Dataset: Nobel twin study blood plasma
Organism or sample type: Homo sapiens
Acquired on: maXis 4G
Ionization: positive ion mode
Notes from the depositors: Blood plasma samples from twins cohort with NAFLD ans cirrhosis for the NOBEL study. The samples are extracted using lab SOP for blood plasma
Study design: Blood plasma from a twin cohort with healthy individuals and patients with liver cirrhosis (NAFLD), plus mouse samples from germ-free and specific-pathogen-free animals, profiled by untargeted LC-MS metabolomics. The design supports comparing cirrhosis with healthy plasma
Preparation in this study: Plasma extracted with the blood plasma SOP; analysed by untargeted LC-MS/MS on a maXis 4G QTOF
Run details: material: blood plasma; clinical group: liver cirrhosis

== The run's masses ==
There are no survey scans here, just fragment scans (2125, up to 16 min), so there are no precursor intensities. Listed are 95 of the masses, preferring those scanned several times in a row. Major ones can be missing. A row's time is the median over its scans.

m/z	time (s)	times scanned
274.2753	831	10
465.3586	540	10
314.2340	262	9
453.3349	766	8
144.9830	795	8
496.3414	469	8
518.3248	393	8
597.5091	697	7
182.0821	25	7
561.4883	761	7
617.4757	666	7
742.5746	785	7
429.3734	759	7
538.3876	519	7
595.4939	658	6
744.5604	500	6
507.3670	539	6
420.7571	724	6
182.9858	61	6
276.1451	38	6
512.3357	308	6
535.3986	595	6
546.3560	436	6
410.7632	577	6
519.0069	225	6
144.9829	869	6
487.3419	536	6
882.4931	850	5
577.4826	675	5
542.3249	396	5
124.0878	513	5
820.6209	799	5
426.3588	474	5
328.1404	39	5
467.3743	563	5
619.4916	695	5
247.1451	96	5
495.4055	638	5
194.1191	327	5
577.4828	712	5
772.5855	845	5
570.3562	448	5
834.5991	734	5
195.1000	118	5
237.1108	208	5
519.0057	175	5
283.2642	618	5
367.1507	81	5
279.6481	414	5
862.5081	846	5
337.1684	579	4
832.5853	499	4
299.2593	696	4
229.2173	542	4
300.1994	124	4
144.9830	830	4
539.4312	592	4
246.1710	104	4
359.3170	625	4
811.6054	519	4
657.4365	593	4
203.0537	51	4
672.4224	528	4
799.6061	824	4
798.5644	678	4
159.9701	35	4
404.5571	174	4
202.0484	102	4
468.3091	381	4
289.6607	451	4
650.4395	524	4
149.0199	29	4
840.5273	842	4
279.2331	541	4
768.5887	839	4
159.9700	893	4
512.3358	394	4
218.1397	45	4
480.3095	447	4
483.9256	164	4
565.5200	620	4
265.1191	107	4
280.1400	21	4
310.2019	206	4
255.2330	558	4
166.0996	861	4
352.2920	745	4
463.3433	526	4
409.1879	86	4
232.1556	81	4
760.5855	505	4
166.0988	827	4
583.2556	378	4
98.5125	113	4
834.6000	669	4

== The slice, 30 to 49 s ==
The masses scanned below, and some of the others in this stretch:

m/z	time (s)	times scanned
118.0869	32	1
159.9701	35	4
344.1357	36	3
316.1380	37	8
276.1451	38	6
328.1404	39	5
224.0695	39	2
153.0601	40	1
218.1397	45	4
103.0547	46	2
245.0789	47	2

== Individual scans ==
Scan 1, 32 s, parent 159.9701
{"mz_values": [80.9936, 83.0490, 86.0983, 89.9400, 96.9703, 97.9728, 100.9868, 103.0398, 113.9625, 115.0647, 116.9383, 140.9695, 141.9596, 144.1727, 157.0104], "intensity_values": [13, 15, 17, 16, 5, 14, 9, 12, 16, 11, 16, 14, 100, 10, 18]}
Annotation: Ion formula probably C4H2NO4S+. This scan alone may not settle the call.

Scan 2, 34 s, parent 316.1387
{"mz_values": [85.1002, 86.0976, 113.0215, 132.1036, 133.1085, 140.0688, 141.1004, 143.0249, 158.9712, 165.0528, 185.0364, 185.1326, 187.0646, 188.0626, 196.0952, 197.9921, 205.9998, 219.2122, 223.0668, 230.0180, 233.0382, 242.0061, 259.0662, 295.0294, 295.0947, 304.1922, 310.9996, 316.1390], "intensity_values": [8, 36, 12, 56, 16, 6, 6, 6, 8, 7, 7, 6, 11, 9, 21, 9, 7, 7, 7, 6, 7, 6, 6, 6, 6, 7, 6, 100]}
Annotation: Ion formula probably C12H23NNaO7+. Another ion of the same compound would help confirm this.

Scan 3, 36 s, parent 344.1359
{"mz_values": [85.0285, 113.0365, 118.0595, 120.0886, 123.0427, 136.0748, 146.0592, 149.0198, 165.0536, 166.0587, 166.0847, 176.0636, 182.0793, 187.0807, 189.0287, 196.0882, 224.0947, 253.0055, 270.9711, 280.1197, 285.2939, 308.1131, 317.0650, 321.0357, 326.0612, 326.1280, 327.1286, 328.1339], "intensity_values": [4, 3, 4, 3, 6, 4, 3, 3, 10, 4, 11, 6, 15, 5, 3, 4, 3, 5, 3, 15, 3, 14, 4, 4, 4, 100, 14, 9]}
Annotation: Composition C15H22NO8+; not identified further. This scan alone may not settle the call.

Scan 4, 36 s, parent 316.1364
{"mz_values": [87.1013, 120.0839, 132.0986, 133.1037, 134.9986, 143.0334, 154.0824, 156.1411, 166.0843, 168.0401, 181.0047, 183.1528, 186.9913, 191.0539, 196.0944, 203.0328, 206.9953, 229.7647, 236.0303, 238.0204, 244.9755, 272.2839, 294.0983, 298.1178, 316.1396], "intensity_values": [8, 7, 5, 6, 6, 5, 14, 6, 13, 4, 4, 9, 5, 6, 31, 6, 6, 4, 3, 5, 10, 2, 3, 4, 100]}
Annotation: Composition C12H23NNaO7+; not identified further. Another ion of the same compound would help confirm this.

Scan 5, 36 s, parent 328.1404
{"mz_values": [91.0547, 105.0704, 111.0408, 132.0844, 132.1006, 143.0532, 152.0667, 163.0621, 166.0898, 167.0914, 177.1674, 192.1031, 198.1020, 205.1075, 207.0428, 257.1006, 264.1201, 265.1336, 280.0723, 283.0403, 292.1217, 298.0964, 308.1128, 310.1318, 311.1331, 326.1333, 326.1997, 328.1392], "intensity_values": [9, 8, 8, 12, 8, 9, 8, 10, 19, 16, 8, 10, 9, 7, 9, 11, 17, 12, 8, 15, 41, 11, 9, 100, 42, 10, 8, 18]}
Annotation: Composition C15H22NO7+; not identified further. This scan alone may not settle the call.

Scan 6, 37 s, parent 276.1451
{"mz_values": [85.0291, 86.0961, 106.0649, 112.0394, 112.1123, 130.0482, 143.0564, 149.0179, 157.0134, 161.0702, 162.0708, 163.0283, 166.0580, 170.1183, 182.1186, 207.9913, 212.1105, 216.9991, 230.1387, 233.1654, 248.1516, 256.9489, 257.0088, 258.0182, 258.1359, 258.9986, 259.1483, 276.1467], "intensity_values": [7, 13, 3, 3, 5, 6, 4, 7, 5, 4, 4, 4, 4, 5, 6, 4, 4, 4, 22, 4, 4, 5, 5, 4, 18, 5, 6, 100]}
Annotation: Ion formula probably C12H22NO6+.

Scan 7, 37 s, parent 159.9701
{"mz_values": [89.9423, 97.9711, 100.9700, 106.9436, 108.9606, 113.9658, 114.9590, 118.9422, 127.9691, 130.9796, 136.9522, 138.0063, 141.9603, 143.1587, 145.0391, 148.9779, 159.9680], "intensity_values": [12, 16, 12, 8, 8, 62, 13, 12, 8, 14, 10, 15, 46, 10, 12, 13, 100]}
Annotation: Likely inorganic or metal-containing ion.

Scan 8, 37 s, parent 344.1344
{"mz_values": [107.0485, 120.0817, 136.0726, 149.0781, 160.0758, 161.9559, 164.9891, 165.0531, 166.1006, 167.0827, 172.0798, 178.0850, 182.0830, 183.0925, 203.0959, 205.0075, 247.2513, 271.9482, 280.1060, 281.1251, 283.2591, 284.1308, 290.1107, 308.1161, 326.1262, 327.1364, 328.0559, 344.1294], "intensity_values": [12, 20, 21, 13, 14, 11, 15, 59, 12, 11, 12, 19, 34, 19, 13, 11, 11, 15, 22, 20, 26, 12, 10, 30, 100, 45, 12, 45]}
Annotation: Ion formula probably C15H22NO8+.

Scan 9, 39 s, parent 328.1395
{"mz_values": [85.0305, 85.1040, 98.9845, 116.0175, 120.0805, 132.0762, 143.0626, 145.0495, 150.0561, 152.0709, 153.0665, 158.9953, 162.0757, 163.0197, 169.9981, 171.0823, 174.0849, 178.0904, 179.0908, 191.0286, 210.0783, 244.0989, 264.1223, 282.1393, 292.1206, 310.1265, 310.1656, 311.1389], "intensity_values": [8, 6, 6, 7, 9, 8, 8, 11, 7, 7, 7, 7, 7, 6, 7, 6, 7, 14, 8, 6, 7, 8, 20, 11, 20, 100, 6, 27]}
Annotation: Ion formula probably C15H22NO7+.

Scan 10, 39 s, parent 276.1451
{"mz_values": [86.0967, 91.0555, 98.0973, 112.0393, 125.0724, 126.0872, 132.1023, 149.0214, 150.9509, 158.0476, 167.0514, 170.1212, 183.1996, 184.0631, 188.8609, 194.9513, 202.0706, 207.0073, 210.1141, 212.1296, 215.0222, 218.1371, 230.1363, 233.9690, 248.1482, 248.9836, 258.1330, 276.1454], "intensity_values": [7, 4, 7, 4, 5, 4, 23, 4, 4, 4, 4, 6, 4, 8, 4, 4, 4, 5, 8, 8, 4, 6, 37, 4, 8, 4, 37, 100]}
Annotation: Ion formula probably C12H22NO6+.

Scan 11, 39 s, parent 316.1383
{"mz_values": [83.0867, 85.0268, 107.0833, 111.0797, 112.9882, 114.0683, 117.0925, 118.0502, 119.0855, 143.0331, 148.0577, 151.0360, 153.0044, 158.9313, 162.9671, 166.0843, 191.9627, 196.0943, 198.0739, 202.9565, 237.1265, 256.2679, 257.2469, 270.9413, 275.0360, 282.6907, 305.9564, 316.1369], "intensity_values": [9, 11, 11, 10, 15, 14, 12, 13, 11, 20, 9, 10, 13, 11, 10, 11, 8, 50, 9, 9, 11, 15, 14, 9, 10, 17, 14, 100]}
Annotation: Ion formula probably C12H23NNaO7+. This scan alone may not settle the call.

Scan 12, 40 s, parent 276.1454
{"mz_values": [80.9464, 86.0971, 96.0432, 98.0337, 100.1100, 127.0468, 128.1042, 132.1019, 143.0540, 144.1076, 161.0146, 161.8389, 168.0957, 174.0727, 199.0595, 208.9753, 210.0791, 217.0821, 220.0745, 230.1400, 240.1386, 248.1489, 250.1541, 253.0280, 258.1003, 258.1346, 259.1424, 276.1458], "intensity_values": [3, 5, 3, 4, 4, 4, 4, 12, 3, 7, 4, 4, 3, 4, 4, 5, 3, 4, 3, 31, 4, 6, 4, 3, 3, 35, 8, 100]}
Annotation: Ion formula probably C12H22NO6+.
Peaks: 276.1458: C12H22NO6+ precursor | 258.1346: C12H20NO5+ (H2O lost) | 248.1489: C11H22NO5+ (CO lost) | 230.1400: C11H20NO4+ (CH2O2 lost) | 132.1019: C6H14NO2+ | 86.0971: C5H12N+

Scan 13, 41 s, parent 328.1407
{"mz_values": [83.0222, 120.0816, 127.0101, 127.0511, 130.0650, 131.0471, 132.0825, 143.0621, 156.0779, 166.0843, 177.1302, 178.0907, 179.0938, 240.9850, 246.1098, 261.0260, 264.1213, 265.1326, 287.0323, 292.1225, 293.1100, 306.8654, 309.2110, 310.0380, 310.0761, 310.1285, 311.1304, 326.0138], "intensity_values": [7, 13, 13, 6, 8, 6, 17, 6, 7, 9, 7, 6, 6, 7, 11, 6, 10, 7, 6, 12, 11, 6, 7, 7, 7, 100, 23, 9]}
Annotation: Ion formula probably C15H22NO7+.
Peaks: 310.1285: C15H20NO6+ (H2O lost) | 130.0650: C9H8N+ | 120.0816: C8H10N+

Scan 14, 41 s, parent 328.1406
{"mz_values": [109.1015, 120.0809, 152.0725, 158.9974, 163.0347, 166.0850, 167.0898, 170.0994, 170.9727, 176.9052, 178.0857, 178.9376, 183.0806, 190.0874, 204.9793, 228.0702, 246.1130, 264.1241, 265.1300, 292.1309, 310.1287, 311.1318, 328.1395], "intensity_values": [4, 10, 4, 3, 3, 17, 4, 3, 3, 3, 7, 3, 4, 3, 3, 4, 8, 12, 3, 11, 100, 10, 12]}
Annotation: Ion formula probably C15H22NO7+.
Peaks: 328.1395: C15H22NO7+ precursor | 310.1287: C15H20NO6+ (H2O lost) | 264.1241: C14H18NO4+ (CH2O2 + H2O lost) | 246.1130: C14H16NO3+ | 120.0809: C8H10N+

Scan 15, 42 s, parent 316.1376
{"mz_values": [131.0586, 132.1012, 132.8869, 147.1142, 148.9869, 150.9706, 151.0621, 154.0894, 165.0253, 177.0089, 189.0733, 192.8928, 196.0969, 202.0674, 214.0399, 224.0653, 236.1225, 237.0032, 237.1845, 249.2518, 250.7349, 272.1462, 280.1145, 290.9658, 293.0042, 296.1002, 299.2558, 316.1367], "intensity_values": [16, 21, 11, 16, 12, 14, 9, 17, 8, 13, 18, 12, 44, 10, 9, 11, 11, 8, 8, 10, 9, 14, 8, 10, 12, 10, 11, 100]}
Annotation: Composition C12H23NNaO7+; not identified further. Another ion of the same compound would help confirm this.

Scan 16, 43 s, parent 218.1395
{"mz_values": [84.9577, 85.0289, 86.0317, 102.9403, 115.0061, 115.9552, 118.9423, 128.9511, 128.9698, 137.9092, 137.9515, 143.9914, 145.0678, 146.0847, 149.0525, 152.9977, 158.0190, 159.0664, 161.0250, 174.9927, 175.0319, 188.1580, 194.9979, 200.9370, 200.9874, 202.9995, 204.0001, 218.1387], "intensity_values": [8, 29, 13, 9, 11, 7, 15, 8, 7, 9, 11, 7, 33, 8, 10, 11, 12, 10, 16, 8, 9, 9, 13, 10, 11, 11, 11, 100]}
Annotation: Ion formula probably C10H20NO4+.

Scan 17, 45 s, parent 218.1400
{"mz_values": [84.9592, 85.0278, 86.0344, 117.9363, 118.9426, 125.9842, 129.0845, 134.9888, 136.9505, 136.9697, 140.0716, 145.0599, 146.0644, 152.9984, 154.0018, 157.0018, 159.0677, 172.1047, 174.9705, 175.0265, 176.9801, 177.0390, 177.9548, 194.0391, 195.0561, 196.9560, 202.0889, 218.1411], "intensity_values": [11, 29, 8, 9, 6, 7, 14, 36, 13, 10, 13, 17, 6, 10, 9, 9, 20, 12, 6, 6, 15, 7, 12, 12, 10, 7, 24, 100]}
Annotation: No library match. Formula: undetermined. Neutral losses: C3H9N to 159.0677.

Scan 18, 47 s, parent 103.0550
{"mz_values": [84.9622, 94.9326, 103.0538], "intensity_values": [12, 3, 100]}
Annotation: Composition C8H7+; not identified further. Possibly formed in the source.

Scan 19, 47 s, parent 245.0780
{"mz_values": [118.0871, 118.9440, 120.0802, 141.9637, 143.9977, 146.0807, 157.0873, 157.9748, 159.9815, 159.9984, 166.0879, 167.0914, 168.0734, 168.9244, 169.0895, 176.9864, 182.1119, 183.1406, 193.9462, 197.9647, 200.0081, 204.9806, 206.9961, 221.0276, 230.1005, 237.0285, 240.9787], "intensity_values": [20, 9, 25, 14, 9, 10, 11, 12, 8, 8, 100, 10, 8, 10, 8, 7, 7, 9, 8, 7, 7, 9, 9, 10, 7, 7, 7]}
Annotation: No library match. Formula: undetermined. Small ions: 166.0879 C9H12NO2+, 157.0873 C8H13O3+, 146.0807 C6H12NO3+, 118.0871 C5H12NO2+.

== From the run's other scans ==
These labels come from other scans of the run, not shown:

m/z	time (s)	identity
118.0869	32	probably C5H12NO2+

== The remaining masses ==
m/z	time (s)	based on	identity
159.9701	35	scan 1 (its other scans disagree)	tentatively C4H2NO4S+
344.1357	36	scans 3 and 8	probably C15H22NO8+
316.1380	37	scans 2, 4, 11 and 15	tentatively C12H23NNaO7+
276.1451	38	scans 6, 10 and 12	tentatively C12H22NO6+
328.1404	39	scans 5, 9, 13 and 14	probably C15H22NO7+
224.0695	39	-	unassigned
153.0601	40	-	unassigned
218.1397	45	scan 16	tentatively C10H20NO4+
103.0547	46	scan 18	probably C8H7+
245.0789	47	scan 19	unassigned